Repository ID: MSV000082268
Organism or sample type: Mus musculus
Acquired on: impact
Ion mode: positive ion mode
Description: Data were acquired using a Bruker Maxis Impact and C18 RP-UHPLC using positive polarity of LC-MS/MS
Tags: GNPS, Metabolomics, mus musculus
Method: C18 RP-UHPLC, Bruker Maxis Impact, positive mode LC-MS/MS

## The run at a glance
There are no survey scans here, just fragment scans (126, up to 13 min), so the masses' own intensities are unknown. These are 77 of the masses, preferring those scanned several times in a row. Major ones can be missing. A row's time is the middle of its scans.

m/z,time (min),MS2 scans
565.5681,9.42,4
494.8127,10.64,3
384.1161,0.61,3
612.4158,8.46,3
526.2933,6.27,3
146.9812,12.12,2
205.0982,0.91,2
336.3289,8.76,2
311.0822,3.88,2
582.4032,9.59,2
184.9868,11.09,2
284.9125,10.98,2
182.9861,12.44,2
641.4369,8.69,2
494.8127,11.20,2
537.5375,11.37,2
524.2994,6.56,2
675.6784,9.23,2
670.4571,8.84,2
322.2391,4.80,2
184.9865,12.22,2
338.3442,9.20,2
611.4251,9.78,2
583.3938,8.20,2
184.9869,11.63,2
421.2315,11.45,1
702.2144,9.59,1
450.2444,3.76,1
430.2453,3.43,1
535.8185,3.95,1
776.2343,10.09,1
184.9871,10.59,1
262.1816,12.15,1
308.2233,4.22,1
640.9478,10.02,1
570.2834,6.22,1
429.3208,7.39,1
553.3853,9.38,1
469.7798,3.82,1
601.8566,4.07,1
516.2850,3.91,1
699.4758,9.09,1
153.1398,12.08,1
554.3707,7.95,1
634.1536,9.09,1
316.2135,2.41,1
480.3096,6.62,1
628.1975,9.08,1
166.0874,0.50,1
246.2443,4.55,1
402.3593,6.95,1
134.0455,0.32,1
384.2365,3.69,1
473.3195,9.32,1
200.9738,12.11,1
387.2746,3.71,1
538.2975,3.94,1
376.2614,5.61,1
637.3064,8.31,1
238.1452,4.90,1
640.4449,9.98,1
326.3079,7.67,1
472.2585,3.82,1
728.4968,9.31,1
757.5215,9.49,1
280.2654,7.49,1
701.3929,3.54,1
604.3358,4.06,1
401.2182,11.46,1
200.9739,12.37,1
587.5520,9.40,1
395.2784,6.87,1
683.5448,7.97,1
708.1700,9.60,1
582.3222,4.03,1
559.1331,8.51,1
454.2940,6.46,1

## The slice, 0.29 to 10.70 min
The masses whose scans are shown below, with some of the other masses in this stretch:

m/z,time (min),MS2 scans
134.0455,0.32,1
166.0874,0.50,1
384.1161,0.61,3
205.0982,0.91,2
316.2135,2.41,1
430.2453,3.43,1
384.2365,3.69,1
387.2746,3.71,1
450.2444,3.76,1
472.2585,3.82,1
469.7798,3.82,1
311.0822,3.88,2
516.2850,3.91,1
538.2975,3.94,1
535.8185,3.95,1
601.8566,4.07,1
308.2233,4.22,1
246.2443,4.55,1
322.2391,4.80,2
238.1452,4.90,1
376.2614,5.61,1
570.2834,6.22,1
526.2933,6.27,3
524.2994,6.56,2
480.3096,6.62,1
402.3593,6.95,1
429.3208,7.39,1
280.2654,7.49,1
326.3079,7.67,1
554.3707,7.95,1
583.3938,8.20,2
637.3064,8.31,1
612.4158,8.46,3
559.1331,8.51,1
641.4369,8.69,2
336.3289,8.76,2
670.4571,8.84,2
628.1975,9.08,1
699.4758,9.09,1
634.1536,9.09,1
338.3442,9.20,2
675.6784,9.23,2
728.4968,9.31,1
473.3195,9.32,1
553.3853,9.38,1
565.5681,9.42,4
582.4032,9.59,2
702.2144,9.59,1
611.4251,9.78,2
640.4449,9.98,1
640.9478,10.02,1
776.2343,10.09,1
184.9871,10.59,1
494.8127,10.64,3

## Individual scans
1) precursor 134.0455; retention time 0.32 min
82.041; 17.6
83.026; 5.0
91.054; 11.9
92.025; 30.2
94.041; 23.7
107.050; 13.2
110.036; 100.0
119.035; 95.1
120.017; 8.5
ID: Best ion formula, uncertain: C5H4N5+. Another ion of the same compound would help confirm this.

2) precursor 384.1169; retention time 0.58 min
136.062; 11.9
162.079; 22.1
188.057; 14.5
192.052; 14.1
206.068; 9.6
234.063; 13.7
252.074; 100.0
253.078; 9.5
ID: S-N6-succinyladenosine, C14H17N5O8, [M+H]+, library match (level 2). SMILES O=C(O)CC(Nc1ncnc2c1ncn2C1OC(CO)C(O)C1O)C(=O)O No standard was run, so an isomer is possible.
Annotated peaks:
252.074 = C9H10N5O4+ (*n1cnc2c(NC(CC(=O)O)C(=O)O)ncnc21)
162.079 = C7H8N5+

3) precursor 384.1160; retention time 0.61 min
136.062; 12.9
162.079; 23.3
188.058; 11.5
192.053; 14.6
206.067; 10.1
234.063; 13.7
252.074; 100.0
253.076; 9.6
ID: [M+H]+, C14H17N5O8, O=C(O)CC(Nc1ncnc2c1ncn2C1OC(CO)C(O)C1O)C(=O)O, S-N6-succinyladenosine [level 2]. (Nucleosides, nucleotides, and analogues > Purine nucleosides).
Annotated peaks:
252.074 = C9H10N5O4+ (*n1cnc2c(NC(CC(=O)O)C(=O)O)ncnc21)
192.053 = C7H6N5O2+
162.079 = C7H8N5+

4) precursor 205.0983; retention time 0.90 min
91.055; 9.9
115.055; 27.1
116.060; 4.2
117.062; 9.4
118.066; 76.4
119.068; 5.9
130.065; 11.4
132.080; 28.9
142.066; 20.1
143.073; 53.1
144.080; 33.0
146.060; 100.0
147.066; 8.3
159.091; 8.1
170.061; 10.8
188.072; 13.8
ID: [M+H]+ of Tryptophan (C11H12N2O2); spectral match. NC(Cc1c[nH]c2ccccc12)C(=O)O. (Organoheterocyclic compounds > Indoles and derivatives).
Annotated peaks:
188.072 = C11H10NO2+ loss of NH3
170.061 = C11H8NO+ loss of H2O + NH3
146.060 = C9H8NO+ loss of C2H5NO
142.066 = C10H8N+ loss of CH5NO2
130.065 = C9H8N+ indolylmethyl (quinolinium)
118.066 = C8H8N+ (*c1c[nH]c2ccccc12)
115.055 = C9H7+ loss of C2H6N2O2
91.055 = C7H7+

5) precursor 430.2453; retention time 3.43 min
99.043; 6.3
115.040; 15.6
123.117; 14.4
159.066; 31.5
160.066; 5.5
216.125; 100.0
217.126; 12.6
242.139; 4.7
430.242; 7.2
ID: [M+H]+ of C21H35NO8, probably COC(=O)CCC(=O)OCCN1C(C)(C)CC(OC(=O)CCC(=O)OC)CC1(C)C. Confidence 0.78. Class: Carboxylic acids and derivatives.
Annotated peaks:
430.242 = precursor
242.139 = C12H20NO4+
216.125 = C10H18NO4+
159.066 = C7H11O4+ (*CCOC(=O)CCC(=O)OC)
123.117 = C9H15+
115.040 = C5H7O3+ (*C(=O)CCC(=O)OC)
Ranked candidates for C21H35NO8 [M+H]+:
COC(=O)CCC(=O)OCCN1C(C)(C)CC(OC(=O)CCC(=O)OC)CC1(C)C 0.78
something else 0.22

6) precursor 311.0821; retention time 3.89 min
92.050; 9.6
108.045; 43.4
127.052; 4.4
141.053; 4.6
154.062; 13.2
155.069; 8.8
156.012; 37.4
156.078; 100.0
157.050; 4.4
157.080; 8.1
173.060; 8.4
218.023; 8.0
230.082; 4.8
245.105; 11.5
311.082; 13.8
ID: [M+H]+ of C12H14N4O4S, probably Sulfadimethoxine, COc1cc(NS(=O)(=O)c2ccc(N)cc2)nc(OC)n1. Confidence 0.79. Class: Benzene and substituted derivatives.
Annotated peaks:
311.082 = precursor
245.105 = C12H13N4O2+ loss of H2O2S
218.023 = C6H8N3O4S+ (*S(=O)(=O)Nc1cc(OC)nc(OC)n1)
157.050 = C7H9O4+
156.078 = C6H10N3O2+ (*Nc1cc(OC)nc(OC)n1)
156.012 = C6H6NO2S+ (*S(=O)(=O)c1ccc(N)cc1)
154.062 = C6H8N3O2+ (*Nc1cc(OC)nc(OC)n1)
127.052 = C5H7N2O2+
108.045 = C6H6NO+
92.050 = C6H6N+ (*c1ccc(N)cc1)
Ranked candidates for C12H14N4O4S [M+H]+:
Sulfadimethoxine, COc1cc(NS(=O)(=O)c2ccc(N)cc2)nc(OC)n1 0.79
sulphamoprine, COc1cc(OC)nc(NS(=O)(=O)c2ccc(N)cc2)n1 0.09
Sulfadoxine, COc1ncnc(NS(=O)(=O)c2ccc(N)cc2)c1OC 0.05
something else 0.07

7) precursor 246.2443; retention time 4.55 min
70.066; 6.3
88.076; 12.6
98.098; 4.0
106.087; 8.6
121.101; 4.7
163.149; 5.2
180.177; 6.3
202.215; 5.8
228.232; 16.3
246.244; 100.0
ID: Composition C14H32NO2+; not identified further. Confidence 1.00.
Annotated peaks:
246.244 = precursor
180.177 = C12H22N+
121.101 = C9H13+

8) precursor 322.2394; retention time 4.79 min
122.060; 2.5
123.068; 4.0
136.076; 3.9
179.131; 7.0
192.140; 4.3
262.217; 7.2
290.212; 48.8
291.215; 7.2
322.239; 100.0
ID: Tentatively methyl 12-(5-hydroxy-6-methyl-2-pyridinyl)dodecanoate, COC(=O)CCCCCCCCCCCc1ccc(O)c(C)n1 or a related isomer (C19H31NO3, [M+H]+). Confidence 0.51.
Annotated peaks:
322.239 = precursor
290.212 = C18H28NO2+ loss of CH4O
262.217 = C17H28NO+ loss of C2H4O2
192.140 = C12H18NO+
179.131 = C11H17NO+•
136.076 = C8H10NO+
122.060 = C7H8NO+
Ranked candidates for C19H31NO3 [M+H]+:
methyl 12-(5-hydroxy-6-methyl-2-pyridinyl)dodecanoate, COC(=O)CCCCCCCCCCCc1ccc(O)c(C)n1 0.27
something else 0.73

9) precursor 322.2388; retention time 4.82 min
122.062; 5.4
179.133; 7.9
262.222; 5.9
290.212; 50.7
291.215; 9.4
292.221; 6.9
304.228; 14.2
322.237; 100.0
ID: Likely formula C19H31NO3 ([M+H]+, ion C19H32NO3+). Confidence 0.95.
Annotated peaks:
322.237 = precursor
304.228 = C19H30NO2+ loss of H2O
290.212 = C18H28NO2+ loss of CH4O
179.133 = C11H17NO+•
122.062 = C7H8NO+
Ranked candidates for C19H31NO3 [M+H]+:
methyl 12-(5-hydroxy-6-methyl-2-pyridinyl)dodecanoate, COC(=O)CCCCCCCCCCCc1ccc(O)c(C)n1 0.27
something else 0.73

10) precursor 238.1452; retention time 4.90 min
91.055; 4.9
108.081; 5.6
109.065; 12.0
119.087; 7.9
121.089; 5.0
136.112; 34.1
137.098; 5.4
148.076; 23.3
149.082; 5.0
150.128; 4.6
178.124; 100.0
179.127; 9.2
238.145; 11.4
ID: Likely formula C13H19NO3 ([M+H]+, ion C13H20NO3+). Confidence 0.86.
Annotated peaks:
238.145 = precursor
178.124 = C11H16NO+ loss of C2H4O2
150.128 = C10H16N+ loss of C3H4O3
148.076 = C9H10NO+ loss of C4H10O2
137.098 = C9H13O+
136.112 = C9H14N+
119.087 = C9H11+
109.065 = C7H9O+
108.081 = C7H10N+
91.055 = C7H7+

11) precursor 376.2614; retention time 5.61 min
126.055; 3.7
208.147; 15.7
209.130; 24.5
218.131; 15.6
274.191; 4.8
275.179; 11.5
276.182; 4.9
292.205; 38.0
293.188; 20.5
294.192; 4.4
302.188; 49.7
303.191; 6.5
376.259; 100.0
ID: [M+H]+ of C21H33N3O3, probably CC(C)(C)C(=O)Nc1cc(NC(=O)C(C)(C)C)cc(NC(=O)C(C)(C)C)c1. Confidence 0.70.
Annotated peaks:
376.259 = precursor
302.188 = C17H24N3O2+ loss of C4H10O
293.188 = C16H25N2O3+ loss of C5H9N
292.205 = C16H26N3O2+ (*Nc1cc(NC(=O)C(C)(C)C)cc(NC(=O)C(C)(C)C)c1)
275.179 = C16H23N2O2+ (*c1cc(NC(=O)C(C)(C)C)cc(NC(=O)C(C)(C)C)c1)
218.131 = C12H16N3O+
209.130 = C11H17N2O2+
126.055 = C6H8NO2+
Ranked candidates for C21H33N3O3 [M+H]+:
CC(C)(C)C(=O)Nc1cc(NC(=O)C(C)(C)C)cc(NC(=O)C(C)(C)C)c1 0.70
something else 0.30

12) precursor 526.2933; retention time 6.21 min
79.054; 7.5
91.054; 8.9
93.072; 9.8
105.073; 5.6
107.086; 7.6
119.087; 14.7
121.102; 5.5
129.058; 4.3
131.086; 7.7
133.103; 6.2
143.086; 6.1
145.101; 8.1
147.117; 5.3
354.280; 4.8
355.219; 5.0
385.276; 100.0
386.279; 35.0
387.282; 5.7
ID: [M+H]+ of LPE 22:6, C27H44NO7P (rule-based lipid annotation).
Annotated peaks:
385.276 = C25H37O3+
147.117 = C11H15+
145.101 = C11H13+
143.086 = C11H11+
131.086 = C10H11+
121.102 = C9H13+
119.087 = C9H11+
107.086 = C8H11+
91.054 = C7H7+
79.054 = C6H7+

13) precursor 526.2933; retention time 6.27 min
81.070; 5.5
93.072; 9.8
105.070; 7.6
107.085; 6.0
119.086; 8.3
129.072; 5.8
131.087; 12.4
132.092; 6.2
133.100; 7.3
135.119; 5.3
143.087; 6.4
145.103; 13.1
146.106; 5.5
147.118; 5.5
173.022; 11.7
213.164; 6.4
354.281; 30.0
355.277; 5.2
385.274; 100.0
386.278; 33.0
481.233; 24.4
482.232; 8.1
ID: Fragments are those of a lysophosphatidylethanolamine. Mass fits LPE 22:6, C27H44NO7P, as [M+H]+. The chain is known only by its carbons and double bonds.
Annotated peaks:
482.232 = C24H37NO7P+ loss of C3H8
213.164 = C16H21+
173.022 = C3H10O6P+
147.118 = C11H15+
145.103 = C11H13+
143.087 = C11H11+
135.119 = C10H15+
131.087 = C10H11+
119.086 = C9H11+
107.085 = C8H11+
105.070 = C8H9+
93.072 = C7H9+
81.070 = C6H9+

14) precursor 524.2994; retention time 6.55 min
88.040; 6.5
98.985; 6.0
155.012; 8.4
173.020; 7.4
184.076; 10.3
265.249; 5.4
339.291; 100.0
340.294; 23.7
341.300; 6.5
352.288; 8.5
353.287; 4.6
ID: Tentative: LPS 18:1 (C24H46NO9P, [M+H]+). Class: lysophosphatidylserine.
Annotated peaks:
339.291 = C21H39O3+
155.012 = C3H8O5P+
98.985 = H4O4P+
88.040 = C3H6NO2+

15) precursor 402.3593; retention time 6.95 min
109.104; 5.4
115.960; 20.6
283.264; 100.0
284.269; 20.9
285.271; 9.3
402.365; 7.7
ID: Best ion formula, uncertain: C23H48NO4+. Confidence 0.69.
Annotated peaks:
402.365 = precursor
283.264 = C18H35O2+
Ranked candidates:
2-hexadecanoyloxyethyl-bis(2-hydroxyethyl)-methylazanium, CCCCCCCCCCCCCCCC(=O)OCC[N+](C)(CCO)CCO as [M]+ 0.24
2-[2-[2-(methylamino)ethoxy]ethoxy]ethyl hexadecanoate, CCCCCCCCCCCCCCCC(=O)OCCOCCOCCNC as [M+H]+ 0.05
something else 0.71

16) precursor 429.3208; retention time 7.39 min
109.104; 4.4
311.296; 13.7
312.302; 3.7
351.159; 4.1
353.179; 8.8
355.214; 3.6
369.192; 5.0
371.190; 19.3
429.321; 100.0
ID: Best ion formula, uncertain: C24H45O6+. This scan alone may not settle the call.

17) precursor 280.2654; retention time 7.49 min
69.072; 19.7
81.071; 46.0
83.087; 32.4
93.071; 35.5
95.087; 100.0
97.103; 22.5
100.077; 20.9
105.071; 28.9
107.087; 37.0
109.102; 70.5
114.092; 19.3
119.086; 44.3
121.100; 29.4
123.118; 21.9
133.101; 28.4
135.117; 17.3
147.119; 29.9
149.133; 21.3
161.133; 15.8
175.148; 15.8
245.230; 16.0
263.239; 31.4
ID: A weak lead: FA 18:2 amide, C18H33NO, [M+H]+. This scan alone may not settle the call. Confidence 0.58.
Annotated peaks:
263.239 = C18H31O+ loss of NH3
245.230 = C18H29+ loss of H2O + NH3
149.133 = C11H17+
135.117 = C10H15+
123.118 = C9H15+
119.086 = C9H11+
114.092 = C6H12NO+
109.102 = C8H13+
107.087 = C8H11+
105.071 = C8H9+
100.077 = C5H10NO+
97.103 = C7H13+
95.087 = C7H11+
93.071 = C7H9+
83.087 = C6H11+
81.071 = C6H9+

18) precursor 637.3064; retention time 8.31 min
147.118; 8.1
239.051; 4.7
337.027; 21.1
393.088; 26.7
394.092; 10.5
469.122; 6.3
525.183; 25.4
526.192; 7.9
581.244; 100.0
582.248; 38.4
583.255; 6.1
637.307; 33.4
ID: Best ion formula, uncertain: C33H51O8P2+. Confidence 0.58.
Annotated peaks:
637.307 = precursor
581.244 = C29H43O8P2+ loss of C4H8
525.183 = C25H35O8P2+
469.122 = C21H27O8P2+
393.088 = C15H23O8P2+
147.118 = C11H15+
Ranked candidates for C33H50O8P2 [M+H]+:
CC(C)(C)c1ccc(OP2(=O)OCC3(CO2)COP(=O)(Oc2ccc(C(C)(C)C)cc2C(C)(C)C)OC3)c(C(C)(C)C)c1 0.47
something else 0.53

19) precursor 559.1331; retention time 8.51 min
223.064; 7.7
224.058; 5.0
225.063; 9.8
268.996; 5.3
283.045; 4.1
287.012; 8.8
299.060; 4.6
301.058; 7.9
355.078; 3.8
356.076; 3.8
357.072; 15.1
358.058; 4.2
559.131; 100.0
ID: Reads as siloxane background ion. This scan alone may not settle the call. Confidence 0.93.

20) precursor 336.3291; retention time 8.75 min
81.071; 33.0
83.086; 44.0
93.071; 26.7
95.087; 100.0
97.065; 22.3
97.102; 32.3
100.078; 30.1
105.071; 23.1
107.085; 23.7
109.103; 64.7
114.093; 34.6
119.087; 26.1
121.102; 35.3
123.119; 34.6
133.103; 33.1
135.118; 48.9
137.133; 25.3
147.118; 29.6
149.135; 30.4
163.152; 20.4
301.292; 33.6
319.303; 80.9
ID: Likely formula C22H41NO ([M+H]+, ion C22H42NO+). Confidence 0.94.
Annotated peaks:
319.303 = C22H39O+ loss of NH3
301.292 = C22H37+ loss of H2O + NH3
149.135 = C11H17+
147.118 = C11H15+
137.133 = C10H17+
135.118 = C10H15+
133.103 = C10H13+
123.119 = C9H15+
121.102 = C9H13+
119.087 = C9H11+
114.093 = C6H12NO+
109.103 = C8H13+
107.085 = C8H11+
105.071 = C8H9+
97.102 = C7H13+
97.065 = C6H9O+
95.087 = C7H11+
93.071 = C7H9+
83.086 = C6H11+
81.071 = C6H9+

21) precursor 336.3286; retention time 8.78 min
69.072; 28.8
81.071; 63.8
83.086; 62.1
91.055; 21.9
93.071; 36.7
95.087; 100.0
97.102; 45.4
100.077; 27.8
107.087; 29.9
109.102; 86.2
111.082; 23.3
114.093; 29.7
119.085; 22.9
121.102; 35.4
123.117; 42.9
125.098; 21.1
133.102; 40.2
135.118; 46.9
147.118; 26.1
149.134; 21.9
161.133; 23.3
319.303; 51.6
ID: Best ion formula, uncertain: C22H42NO+. Confidence 0.80.
Annotated peaks:
319.303 = C22H39O+ loss of NH3
161.133 = C12H17+
149.134 = C11H17+
147.118 = C11H15+
135.118 = C10H15+
133.102 = C10H13+
125.098 = C8H13O+
123.117 = C9H15+
121.102 = C9H13+
119.085 = C9H11+
114.093 = C6H12NO+
111.082 = C7H11O+
109.102 = C8H13+
107.087 = C8H11+
100.077 = C5H10NO+
97.102 = C7H13+
95.087 = C7H11+
93.071 = C7H9+
91.055 = C7H7+
83.086 = C6H11+
81.071 = C6H9+

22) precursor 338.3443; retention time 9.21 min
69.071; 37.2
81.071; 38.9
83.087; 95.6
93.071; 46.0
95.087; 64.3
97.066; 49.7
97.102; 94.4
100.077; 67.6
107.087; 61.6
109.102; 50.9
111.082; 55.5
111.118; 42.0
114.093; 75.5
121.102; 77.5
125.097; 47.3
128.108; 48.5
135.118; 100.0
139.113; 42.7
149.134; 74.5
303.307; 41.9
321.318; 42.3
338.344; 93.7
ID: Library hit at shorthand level: FA 22:1 amide | C22H43NO | [M+H]+.
Annotated peaks:
338.344 = precursor
321.318 = C22H41O+ loss of NH3
303.307 = C22H39+ loss of H2O + NH3
149.134 = C11H17+
139.113 = C9H15O+
135.118 = C10H15+
128.108 = C7H14NO+
125.097 = C8H13O+
121.102 = C9H13+
114.093 = C6H12NO+
111.118 = C8H15+
111.082 = C7H11O+
109.102 = C8H13+
107.087 = C8H11+
100.077 = C5H10NO+
97.102 = C7H13+
97.066 = C6H9O+
95.087 = C7H11+
93.071 = C7H9+
83.087 = C6H11+
81.071 = C6H9+
69.071 = C5H9+

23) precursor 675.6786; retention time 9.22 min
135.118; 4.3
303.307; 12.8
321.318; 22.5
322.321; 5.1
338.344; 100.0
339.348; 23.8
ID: Appears at about the same time as scan 22, and together they fit one molecule, C22H43NO, as [M+H]+ there and [2M+H]+ here. That would make the ion C44H87N2O2+.
Annotated peaks:
338.344 = C22H44NO+
321.318 = C22H41O+
303.307 = C22H39+
135.118 = C10H15+

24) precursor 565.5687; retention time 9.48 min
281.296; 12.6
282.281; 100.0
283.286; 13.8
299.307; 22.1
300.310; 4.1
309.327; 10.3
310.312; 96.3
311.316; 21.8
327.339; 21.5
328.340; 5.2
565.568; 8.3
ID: Likely N-[2-(hexadecanoylamino)ethyl]octadecanamide, CCCCCCCCCCCCCCCCCC(=O)NCCNC(=O)CCCCCCCCCCCCCCC or a close isomer (C36H72N2O2, [M+H]+). Confidence 0.73. Class: Fatty Acyls.
Annotated peaks:
565.568 = precursor
327.339 = C20H43N2O+
310.312 = C20H40NO+
309.327 = C20H41N2+
299.307 = C18H39N2O+
282.281 = C18H36NO+
281.296 = C18H37N2+

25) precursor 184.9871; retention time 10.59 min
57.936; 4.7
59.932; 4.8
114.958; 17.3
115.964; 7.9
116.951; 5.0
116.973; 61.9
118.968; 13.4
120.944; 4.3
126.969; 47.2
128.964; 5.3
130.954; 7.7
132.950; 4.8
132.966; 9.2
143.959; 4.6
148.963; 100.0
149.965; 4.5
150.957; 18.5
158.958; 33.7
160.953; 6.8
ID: Reads as inorganic or metal-containing ion. Confidence 0.80.

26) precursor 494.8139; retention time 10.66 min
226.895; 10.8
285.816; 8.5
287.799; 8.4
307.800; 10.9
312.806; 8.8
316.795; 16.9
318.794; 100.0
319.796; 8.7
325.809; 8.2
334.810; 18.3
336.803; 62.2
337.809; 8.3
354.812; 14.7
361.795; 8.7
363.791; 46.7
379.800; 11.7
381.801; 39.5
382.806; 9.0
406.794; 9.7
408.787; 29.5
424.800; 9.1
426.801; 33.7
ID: Reads as inorganic or metal-containing ion. This scan alone may not settle the call. Confidence 0.78.

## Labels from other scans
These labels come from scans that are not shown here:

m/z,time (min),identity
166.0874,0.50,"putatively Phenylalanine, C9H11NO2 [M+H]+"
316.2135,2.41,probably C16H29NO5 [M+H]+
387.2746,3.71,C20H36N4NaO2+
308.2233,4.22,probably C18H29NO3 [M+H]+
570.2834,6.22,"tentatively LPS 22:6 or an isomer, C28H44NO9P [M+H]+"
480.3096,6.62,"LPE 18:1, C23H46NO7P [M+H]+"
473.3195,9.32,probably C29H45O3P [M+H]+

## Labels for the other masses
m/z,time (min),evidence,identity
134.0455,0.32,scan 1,tentatively C5H4N5+
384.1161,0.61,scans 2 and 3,"putatively S-N6-succinyladenosine, C14H17N5O8 [M+H]+"
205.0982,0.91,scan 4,"putatively Tryptophan, C11H12N2O2 [M+H]+"
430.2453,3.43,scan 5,"likely COC(=O)CCC(=O)OCCN1C(C)(C)CC(OC(=O)CCC(=O)OC)CC1(C)C, C21H35NO8 [M+H]+, usually a lab contaminant"
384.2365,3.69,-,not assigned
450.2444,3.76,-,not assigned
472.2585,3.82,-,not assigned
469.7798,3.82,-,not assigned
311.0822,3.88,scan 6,"likely Sulfadimethoxine, C12H14N4O4S [M+H]+, often an added standard"
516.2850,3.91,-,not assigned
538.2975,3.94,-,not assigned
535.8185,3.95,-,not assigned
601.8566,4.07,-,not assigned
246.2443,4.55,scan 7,C14H32NO2+
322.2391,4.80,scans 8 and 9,"tentatively methyl 12-(5-hydroxy-6-methyl-2-pyridinyl)dodecanoate or an isomer, C19H31NO3 [M+H]+"
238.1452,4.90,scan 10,probably C13H19NO3 [M+H]+
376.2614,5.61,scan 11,"likely CC(C)(C)C(=O)Nc1cc(NC(=O)C(C)(C)C)cc(NC(=O)C(C)(C)C)c1, C21H33N3O3 [M+H]+, usually a lab contaminant"
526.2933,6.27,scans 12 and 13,"LPE 22:6, C27H44NO7P [M+H]+"
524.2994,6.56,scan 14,"tentatively LPS 18:1 or an isomer, C24H46NO9P [M+H]+"
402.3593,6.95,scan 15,tentatively C23H48NO4+
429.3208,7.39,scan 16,tentatively C24H45O6+
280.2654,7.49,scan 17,"tentatively FA 18:2 amide, C18H33NO [M+H]+"
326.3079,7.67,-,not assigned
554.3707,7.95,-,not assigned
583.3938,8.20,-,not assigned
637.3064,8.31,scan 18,tentatively C33H51O8P2+
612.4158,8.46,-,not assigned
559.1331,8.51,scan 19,probably a siloxane background ion
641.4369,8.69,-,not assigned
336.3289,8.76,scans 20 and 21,probably C22H41NO [M+H]+
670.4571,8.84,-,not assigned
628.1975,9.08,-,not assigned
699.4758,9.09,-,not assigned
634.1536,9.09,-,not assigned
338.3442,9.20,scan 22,"putatively FA 22:1 amide, C22H43NO [M+H]+, usually a lab contaminant"
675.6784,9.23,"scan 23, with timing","probably [2M+H]+ of the molecule that gives 338.3442 (putatively FA 22:1 amide), usually a lab contaminant"
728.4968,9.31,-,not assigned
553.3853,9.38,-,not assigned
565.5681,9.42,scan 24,"likely N-[2-(hexadecanoylamino)ethyl]octadecanamide or an isomer, C36H72N2O2 [M+H]+, usually a lab contaminant"
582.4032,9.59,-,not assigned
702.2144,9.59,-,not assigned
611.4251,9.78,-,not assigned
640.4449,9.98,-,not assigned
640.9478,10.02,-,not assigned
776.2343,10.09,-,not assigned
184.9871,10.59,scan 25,probably an inorganic or metal-containing ion
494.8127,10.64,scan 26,probably an inorganic or metal-containing ion

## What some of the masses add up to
- At 9.20 min, 2 masses probably come from one molecule, putatively FA 22:1 amide (C22H43NO), usually a lab contaminant: 338.3442 [M+H]+ and 675.6784 [2M+H]+.